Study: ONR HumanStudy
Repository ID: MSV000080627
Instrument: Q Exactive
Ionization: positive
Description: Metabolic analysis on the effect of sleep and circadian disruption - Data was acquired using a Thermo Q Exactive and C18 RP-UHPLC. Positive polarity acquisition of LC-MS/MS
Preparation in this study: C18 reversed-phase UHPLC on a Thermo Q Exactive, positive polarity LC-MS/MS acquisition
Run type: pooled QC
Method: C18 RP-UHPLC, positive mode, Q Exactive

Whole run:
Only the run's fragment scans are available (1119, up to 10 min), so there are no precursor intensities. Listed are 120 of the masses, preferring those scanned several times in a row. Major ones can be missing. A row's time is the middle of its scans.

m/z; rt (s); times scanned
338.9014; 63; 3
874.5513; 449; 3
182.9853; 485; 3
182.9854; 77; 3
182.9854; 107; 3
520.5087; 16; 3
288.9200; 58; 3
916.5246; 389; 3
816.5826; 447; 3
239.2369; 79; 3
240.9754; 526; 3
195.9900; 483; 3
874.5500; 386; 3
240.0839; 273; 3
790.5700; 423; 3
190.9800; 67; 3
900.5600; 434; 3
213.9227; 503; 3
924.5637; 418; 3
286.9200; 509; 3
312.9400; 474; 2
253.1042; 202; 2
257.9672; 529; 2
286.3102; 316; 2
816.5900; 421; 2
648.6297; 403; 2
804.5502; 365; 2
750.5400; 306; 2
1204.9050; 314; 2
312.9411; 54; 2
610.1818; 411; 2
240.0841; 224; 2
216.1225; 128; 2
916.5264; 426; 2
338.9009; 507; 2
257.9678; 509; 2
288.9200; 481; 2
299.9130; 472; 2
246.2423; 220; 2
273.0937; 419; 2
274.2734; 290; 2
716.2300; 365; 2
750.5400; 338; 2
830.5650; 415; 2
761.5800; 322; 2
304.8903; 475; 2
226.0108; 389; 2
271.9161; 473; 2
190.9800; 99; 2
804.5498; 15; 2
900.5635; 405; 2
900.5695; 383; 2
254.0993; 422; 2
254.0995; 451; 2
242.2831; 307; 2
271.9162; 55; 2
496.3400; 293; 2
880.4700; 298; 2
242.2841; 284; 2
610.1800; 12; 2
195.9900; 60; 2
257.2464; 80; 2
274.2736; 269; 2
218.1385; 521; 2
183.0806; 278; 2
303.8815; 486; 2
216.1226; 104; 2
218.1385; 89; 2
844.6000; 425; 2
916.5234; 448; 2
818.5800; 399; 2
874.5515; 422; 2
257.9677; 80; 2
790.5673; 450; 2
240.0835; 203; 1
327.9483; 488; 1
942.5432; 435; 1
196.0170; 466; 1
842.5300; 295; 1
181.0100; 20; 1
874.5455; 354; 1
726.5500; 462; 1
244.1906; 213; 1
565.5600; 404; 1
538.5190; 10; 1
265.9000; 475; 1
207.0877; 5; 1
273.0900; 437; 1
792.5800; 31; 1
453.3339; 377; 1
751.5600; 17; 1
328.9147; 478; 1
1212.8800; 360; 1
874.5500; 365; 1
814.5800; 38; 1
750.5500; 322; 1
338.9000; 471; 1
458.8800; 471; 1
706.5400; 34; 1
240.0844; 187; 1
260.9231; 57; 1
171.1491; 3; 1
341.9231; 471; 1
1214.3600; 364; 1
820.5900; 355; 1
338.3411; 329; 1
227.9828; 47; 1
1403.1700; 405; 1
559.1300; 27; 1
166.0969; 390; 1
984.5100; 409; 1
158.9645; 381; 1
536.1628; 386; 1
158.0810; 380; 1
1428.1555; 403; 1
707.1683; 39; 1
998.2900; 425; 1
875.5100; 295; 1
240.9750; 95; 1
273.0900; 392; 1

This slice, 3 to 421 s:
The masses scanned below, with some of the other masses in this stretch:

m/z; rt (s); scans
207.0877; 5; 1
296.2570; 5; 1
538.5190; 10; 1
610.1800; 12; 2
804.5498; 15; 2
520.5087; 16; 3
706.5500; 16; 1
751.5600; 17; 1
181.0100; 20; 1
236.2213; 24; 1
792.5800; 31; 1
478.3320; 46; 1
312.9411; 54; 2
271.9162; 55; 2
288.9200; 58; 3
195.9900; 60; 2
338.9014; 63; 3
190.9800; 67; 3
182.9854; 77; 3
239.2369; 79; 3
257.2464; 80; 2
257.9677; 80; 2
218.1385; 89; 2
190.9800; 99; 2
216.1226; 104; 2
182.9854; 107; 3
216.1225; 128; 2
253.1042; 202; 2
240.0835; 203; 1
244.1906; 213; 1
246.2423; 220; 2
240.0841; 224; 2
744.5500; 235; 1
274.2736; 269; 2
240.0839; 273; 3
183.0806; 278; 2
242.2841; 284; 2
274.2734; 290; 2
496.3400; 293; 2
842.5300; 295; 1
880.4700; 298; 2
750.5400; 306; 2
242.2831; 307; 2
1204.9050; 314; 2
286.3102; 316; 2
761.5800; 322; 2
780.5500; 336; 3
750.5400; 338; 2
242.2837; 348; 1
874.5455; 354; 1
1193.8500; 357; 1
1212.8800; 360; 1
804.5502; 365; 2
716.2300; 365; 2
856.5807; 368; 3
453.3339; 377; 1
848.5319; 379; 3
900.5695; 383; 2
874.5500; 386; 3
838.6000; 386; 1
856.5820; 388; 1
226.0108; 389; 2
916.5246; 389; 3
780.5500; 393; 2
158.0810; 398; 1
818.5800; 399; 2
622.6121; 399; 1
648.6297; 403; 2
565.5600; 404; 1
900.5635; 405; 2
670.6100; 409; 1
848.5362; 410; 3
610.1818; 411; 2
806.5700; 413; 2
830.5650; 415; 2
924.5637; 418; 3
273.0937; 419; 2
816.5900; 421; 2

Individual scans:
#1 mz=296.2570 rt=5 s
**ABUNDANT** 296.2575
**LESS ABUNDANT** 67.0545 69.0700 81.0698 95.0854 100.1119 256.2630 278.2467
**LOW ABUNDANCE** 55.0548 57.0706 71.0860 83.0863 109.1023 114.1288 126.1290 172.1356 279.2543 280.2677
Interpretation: Ion formula probably C18H34NO2+. (p = 0.83).
Peaks:
55.0548 C4H7+
57.0706 C4H9+
67.0545 C5H7+
69.0700 C5H9+
71.0860 C5H11+
81.0698 C6H9+
83.0863 C6H11+
95.0854 C7H11+
100.1119 C6H14N+ (loss of C12H20O2)
114.1288 C7H16N+ (loss of C11H18O2)
278.2467 C18H32NO+ (loss of H2O)
296.2575 precursor

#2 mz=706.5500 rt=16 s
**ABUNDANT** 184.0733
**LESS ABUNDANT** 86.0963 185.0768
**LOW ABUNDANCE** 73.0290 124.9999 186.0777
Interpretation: Candidate ion formulas, none certain: C37H77N3O7P+ 0.20.

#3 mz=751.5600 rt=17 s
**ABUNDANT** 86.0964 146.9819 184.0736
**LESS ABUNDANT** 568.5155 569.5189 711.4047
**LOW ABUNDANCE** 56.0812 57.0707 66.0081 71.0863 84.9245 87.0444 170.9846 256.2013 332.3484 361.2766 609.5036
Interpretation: Unknown.

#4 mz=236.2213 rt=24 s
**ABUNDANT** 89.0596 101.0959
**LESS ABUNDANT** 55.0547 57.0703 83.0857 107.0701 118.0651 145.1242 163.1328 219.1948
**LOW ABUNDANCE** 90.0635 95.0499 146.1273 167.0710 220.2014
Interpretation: Likely 1-[2-(2-butoxyethoxy)ethoxy]butane, CCCCOCCOCCOCCCC (C12H26O3, [M+NH4]+). (p = 0.78). Class: Organooxygen compounds.
Peaks:
55.0547 C4H7+
57.0703 C4H9+ (piece *CCCC)
83.0857 C6H11+
101.0959 C6H13O+ (piece *CCOCCCC)
107.0701 C4H11O3+ (loss of C8H19N)
163.1328 C8H19O3+ (piece *OCCOCCOCCCC)
219.1948 C12H27O3+ (loss of NH3)
Possible structures for C12H26O3 [M+NH4]+ (probability):
1-[2-(2-butoxyethoxy)ethoxy]butane, CCCCOCCOCCOCCCC 0.78
not listed 0.22

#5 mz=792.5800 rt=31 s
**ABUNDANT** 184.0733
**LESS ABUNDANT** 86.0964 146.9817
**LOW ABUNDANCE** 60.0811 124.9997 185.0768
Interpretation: Lipid PC 34:1;O2 (C42H82NO10P, [M+H]+); chains and positions are not fixed. (p = 0.92).
Peaks:
86.0964 C5H12N+
184.0733 C5H15NO4P+

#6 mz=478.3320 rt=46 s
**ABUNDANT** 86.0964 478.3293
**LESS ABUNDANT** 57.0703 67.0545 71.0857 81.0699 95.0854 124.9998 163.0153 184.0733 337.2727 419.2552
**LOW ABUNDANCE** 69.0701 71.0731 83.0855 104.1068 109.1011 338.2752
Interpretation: Lipid LPC 16:0 (C24H50NO7P, [M+H-H2O]+); chains and positions are not fixed. (p = 0.90).
Peaks:
57.0703 C4H9+
67.0545 C5H7+
69.0701 C5H9+
71.0857 C5H11+
81.0699 C6H9+
83.0855 C6H11+
86.0964 C5H12N+
95.0854 C7H11+
104.1068 C5H14NO+
109.1011 C8H13+
124.9998 C2H6O4P+
163.0153 C5H8O4P+
184.0733 C5H15NO4P+
337.2727 C21H37O3+
419.2552 C21H40O6P+ (loss of C3H9N)
478.3293 precursor

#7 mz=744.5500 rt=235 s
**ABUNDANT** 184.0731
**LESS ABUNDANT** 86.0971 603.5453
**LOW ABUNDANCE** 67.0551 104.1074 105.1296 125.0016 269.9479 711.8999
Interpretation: The ion is C41H79NO8P+. (p = 1.00). Class: Glycerophospholipids.
Peaks:
86.0971 C5H12N+
184.0731 C5H15NO4P+
603.5453 C36H76O4P+ (loss of C5H3NO4)

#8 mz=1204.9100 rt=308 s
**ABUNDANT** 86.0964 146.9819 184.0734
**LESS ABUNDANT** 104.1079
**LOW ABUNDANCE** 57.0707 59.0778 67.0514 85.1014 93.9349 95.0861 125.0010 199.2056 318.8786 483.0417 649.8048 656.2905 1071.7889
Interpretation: Unassigned.

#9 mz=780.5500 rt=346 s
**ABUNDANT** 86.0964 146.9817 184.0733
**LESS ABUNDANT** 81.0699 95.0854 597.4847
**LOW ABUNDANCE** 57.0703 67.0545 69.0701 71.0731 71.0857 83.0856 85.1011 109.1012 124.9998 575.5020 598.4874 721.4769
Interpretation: Ion C42H80NNaO8P+, likely [M+Na]+ of C42H80NO8P; structure open. (p = 0.95). Class: Glycerophospholipids.
Peaks:
57.0703 C4H9+
67.0545 C5H7+
71.0857 C5H11+
81.0699 C6H9+
86.0964 C5H12N+
95.0854 C7H11+
109.1012 C8H13+
146.9817 C2H5NaO4P+
721.4769 C39H71NaO8P+ (loss of C3H9N)

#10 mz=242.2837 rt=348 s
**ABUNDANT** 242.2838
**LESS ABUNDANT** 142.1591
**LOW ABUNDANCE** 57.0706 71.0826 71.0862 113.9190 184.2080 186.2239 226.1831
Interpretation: The ion is C16H36N+. (p = 1.00). Class: Organonitrogen compounds.
Peaks:
57.0706 C4H9+ (loss of C12H27N)
71.0862 C5H11+ (loss of C11H25N)
142.1591 C9H20N+ (loss of C7H16)
242.2838 precursor

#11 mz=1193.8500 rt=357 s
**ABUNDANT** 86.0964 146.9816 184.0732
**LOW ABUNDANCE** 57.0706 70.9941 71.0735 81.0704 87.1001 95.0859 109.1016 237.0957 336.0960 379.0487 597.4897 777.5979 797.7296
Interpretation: Not annotated.

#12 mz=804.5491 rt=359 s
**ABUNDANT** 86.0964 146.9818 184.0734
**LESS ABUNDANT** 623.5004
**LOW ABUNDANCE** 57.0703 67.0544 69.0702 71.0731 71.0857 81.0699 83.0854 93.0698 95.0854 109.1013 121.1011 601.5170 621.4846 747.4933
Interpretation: Ion C44H80NNaO8P+, likely [M+Na]+ of C44H80NO8P; structure open. (p = 0.92). Class: Glycerophospholipids.
Peaks:
67.0544 C5H7+
81.0699 C6H9+
86.0964 C5H12N+
93.0698 C7H9+
95.0854 C7H11+
146.9818 C2H5NaO4P+
747.4933 C41H73NaO8P+ (loss of C3H7N)

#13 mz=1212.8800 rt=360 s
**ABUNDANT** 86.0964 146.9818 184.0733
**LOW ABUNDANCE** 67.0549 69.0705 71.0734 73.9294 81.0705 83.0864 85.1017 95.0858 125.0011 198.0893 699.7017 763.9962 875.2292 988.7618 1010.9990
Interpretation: No confident match or formula.

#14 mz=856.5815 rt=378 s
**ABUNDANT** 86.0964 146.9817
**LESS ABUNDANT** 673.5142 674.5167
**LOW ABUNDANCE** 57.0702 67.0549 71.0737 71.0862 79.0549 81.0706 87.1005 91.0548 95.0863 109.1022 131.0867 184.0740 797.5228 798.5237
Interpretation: Lipid PC 40:6 (C48H84NO8P, [M+Na]+); chains and positions are not fixed. (p = 0.91).
Peaks:
57.0702 C4H9+
67.0549 C5H7+
71.0862 C5H11+
79.0549 C6H7+
81.0706 C6H9+
86.0964 C5H12N+
91.0548 C7H7+
95.0863 C7H11+
109.1022 C8H13+
146.9817 C2H5NaO4P+

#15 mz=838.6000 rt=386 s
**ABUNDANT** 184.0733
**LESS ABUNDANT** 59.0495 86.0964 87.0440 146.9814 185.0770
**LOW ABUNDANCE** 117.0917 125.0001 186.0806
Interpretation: Not annotated.

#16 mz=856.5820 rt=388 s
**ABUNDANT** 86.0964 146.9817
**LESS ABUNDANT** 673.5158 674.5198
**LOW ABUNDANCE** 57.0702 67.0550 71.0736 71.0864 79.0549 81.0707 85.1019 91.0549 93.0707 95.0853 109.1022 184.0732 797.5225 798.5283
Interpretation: Likely the lipid PC 40:6 (C48H84NO8P, [M+Na]+). (p = 0.81).
Peaks:
57.0702 C4H9+
67.0550 C5H7+
71.0864 C5H11+
79.0549 C6H7+
81.0707 C6H9+
85.1019 C6H13+
86.0964 C5H12N+
91.0549 C7H7+
95.0853 C7H11+
109.1022 C8H13+
146.9817 C2H5NaO4P+

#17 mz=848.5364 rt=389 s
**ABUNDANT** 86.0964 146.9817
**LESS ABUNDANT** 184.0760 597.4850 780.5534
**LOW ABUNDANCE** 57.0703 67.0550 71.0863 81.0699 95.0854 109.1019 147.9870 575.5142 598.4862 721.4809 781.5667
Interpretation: Ion formula probably C45H80NNaO10P+. Another ion of the same compound would help confirm this. (p = 0.68).
Peaks:
57.0703 C4H9+
67.0550 C5H7+
71.0863 C5H11+
81.0699 C6H9+
86.0964 C5H12N+
95.0854 C7H11+
146.9817 C2H5NaO4P+
184.0760 C12H10NO+
598.4862 C38H64NO4+

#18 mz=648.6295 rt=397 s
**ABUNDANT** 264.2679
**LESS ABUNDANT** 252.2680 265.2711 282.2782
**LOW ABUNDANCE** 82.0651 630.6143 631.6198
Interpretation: The fragments point to ceramide: Cer 18:1;O2/24:1, C42H81NO3, [M+H]+.
Peaks:
252.2680 C17H34N+
264.2679 C18H34N+
282.2782 C18H36NO+

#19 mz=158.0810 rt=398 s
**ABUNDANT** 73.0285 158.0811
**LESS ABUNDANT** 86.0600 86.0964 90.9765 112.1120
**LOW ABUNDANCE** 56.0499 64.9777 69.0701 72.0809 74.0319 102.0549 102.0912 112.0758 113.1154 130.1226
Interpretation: The ion is C7H12NO3+. (p = 0.97).
Peaks:
56.0499 C3H6N+ (loss of C4H6O3)
73.0285 C3H5O2+ (loss of C4H7NO)
86.0600 C4H8NO+ (loss of C3H4O2)
86.0964 C5H12N+ (loss of C2O3)
102.0549 C4H8NO2+ (loss of C3H4O)
112.0758 C6H10NO+ (loss of CH2O2)
158.0811 precursor

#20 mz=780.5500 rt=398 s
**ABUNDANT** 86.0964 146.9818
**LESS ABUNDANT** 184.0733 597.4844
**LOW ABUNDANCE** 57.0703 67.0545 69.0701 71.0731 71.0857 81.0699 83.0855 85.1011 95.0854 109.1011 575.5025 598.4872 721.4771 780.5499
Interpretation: Ion C42H80NNaO8P+, likely [M+Na]+ of C42H80NO8P; structure open. (p = 0.82). Class: Glycerophospholipids.
Peaks:
57.0703 C4H9+
67.0545 C5H7+
71.0857 C5H11+
81.0699 C6H9+
86.0964 C5H12N+
95.0854 C7H11+
109.1011 C8H13+
146.9818 C2H5NaO4P+
721.4771 C39H71NaO8P+ (loss of C3H9N)
780.5499 precursor

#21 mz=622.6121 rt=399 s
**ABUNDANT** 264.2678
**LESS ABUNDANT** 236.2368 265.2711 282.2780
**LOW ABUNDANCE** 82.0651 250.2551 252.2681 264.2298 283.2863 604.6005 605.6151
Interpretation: Fragments are those of a ceramide. Mass fits Cer 18:1;O2/22:0, C40H79NO3, as [M+H]+.
Peaks:
82.0651 C5H8N+
236.2368 C16H30N+
252.2681 C17H34N+
264.2678 C18H34N+
282.2780 C18H36NO+
604.6005 C40H78NO2+ (loss of H2O)

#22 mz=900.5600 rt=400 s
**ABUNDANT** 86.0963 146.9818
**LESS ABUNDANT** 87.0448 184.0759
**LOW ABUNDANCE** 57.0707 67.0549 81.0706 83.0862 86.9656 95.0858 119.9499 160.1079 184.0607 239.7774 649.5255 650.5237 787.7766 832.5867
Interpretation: No annotation.

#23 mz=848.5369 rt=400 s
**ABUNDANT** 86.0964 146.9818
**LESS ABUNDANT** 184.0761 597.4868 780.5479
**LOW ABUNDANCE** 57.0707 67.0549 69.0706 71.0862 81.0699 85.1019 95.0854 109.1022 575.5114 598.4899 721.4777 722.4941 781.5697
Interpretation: Ion formula probably C45H80NNaO10P+. Another ion of the same compound would help confirm this. (p = 0.82).
Peaks:
71.0862 C5H11+
81.0699 C6H9+
86.0964 C5H12N+
95.0854 C7H11+
109.1022 C8H13+
146.9818 C2H5NaO4P+
184.0761 C12H10NO+
598.4899 C33H70NNaO4P+

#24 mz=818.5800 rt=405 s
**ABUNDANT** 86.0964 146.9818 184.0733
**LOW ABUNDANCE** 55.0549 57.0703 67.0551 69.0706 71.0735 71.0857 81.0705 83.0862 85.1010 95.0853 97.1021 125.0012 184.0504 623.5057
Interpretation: No confident match or formula.

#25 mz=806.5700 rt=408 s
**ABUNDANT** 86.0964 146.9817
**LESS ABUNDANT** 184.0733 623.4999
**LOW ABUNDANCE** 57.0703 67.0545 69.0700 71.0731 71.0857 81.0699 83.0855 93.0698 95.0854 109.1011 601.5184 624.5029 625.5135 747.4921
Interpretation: Ion C44H82NNaO8P+, likely [M+Na]+ of C44H82NO8P; structure open. (p = 0.83). Class: Glycerophospholipids.
Peaks:
57.0703 C4H9+
67.0545 C5H7+
81.0699 C6H9+
86.0964 C5H12N+
93.0698 C7H9+
95.0854 C7H11+
109.1011 C8H13+
146.9817 C2H5NaO4P+
747.4921 C41H73NaO8P+ (loss of C3H9N)

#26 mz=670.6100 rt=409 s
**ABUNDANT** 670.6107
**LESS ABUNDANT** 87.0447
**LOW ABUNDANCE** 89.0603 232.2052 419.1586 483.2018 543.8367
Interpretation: Lipid Cer 42:2;O2 (C42H81NO3, [M+Na]+); chains and positions are not fixed. Another ion of the same compound would help confirm this. (p = 0.93).
Peaks:
87.0447 C4H7O2+
670.6107 precursor

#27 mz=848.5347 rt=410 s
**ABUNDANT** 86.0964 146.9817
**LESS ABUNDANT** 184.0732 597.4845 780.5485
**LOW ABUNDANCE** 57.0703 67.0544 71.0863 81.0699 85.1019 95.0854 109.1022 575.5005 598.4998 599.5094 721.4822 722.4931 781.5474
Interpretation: Ion formula probably C45H80NNaO10P+. Another ion of the same compound would help confirm this. (p = 0.72).
Peaks:
57.0703 C4H9+
67.0544 C5H7+
71.0863 C5H11+
81.0699 C6H9+
86.0964 C5H12N+
95.0854 C7H11+
146.9817 C2H5NaO4P+

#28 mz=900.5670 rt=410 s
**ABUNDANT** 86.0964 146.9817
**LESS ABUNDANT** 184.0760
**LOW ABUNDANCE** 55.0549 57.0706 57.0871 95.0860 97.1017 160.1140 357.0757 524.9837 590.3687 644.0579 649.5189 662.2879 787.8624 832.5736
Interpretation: Ion formula probably C49H84NNaO10P+. Another ion of the same compound would help confirm this. (p = 0.60).
Peaks:
57.0706 C4H9+
86.0964 C5H12N+
146.9817 C2H5NaO4P+
184.0760 C12H10NO+

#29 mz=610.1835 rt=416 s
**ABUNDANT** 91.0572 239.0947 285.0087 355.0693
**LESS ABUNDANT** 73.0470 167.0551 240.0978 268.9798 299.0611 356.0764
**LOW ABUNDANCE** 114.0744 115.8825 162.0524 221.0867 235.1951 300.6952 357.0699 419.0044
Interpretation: Likely siloxane background ion. (p = 0.95)

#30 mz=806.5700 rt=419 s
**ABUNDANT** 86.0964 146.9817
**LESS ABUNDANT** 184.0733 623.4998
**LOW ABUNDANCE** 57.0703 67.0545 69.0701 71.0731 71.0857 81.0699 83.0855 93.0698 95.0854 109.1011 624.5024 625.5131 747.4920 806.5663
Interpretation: Ion C44H82NNaO8P+, likely [M+Na]+ of C44H82NO8P; structure open. (p = 0.83). Class: Glycerophospholipids.
Peaks:
57.0703 C4H9+
67.0545 C5H7+
81.0699 C6H9+
86.0964 C5H12N+
93.0698 C7H9+
95.0854 C7H11+
109.1011 C8H13+
146.9817 C2H5NaO4P+
747.4920 C41H73NaO8P+ (loss of C3H9N)
806.5663 precursor

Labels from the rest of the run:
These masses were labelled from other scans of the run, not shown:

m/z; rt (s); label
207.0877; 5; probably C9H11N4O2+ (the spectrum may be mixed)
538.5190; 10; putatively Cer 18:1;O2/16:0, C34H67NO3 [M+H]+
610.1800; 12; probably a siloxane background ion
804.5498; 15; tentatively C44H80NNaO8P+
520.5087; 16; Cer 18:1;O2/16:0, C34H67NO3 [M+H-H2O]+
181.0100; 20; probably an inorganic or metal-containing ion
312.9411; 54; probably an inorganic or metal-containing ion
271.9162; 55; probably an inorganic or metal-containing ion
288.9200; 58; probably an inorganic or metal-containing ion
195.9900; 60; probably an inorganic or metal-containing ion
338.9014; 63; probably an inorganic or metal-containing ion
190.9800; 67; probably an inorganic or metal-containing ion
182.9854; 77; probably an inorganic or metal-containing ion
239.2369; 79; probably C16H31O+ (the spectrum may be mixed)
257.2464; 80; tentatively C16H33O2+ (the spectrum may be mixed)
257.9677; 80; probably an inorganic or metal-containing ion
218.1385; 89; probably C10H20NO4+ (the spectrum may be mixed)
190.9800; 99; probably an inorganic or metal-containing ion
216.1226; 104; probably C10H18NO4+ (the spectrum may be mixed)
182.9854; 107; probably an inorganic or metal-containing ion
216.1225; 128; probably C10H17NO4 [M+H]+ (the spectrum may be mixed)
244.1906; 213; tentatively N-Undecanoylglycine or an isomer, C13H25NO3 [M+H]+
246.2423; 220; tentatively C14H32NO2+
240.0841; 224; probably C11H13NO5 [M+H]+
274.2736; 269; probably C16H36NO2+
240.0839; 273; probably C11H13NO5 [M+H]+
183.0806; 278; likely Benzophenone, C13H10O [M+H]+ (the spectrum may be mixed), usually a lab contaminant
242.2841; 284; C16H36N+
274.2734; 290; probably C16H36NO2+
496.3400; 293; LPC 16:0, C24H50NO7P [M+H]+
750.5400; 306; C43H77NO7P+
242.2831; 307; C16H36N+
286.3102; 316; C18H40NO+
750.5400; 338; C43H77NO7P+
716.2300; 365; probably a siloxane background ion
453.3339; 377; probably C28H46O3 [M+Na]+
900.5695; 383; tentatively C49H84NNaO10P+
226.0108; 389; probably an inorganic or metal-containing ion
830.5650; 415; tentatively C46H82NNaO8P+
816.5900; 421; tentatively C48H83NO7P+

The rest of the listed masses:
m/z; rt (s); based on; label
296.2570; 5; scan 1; tentatively C18H34NO2+
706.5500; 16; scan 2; no label
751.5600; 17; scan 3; no label
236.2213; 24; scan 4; likely 1-[2-(2-butoxyethoxy)ethoxy]butane, C12H26O3 [M+NH4]+, usually a lab contaminant
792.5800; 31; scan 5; PC 34:1;O2, C42H82NO10P [M+H]+
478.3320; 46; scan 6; LPC 16:0, C24H50NO7P [M+H-H2O]+
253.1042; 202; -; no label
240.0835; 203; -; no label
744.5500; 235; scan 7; C41H79NO8P+
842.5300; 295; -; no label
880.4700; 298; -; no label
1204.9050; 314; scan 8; no label
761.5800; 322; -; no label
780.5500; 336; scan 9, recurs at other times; probably C42H80NO8P [M+Na]+ (perhaps background, or a peak's tail)
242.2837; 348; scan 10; C16H36N+
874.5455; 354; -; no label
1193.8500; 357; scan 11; no label
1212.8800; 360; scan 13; no label
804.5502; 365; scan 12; probably C44H80NO8P [M+Na]+
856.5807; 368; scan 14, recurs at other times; PC 40:6, C48H84NO8P [M+Na]+ (perhaps background, or a peak's tail)
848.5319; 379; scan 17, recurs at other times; tentatively C45H80NNaO10P+ (perhaps background, or a peak's tail)
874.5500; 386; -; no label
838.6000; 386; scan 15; no label
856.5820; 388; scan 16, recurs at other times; likely PC 40:6, C48H84NO8P [M+Na]+ (perhaps background, or a peak's tail)
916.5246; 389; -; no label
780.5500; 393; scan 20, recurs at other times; probably C42H80NO8P [M+Na]+ (perhaps background, or a peak's tail)
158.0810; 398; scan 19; C7H12NO3+
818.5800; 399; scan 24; no label
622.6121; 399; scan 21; Cer 18:1;O2/22:0, C40H79NO3 [M+H]+
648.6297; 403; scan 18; Cer 18:1;O2/24:1, C42H81NO3 [M+H]+
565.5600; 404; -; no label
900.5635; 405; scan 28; tentatively C49H84NNaO10P+
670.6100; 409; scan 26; likely Cer 42:2;O2, C42H81NO3 [M+Na]+
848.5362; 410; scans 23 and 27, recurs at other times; tentatively C45H80NNaO10P+ (perhaps background, or a peak's tail)
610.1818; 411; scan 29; probably a siloxane background ion
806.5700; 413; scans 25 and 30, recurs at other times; probably C44H82NO8P [M+Na]+ (perhaps background, or a peak's tail)
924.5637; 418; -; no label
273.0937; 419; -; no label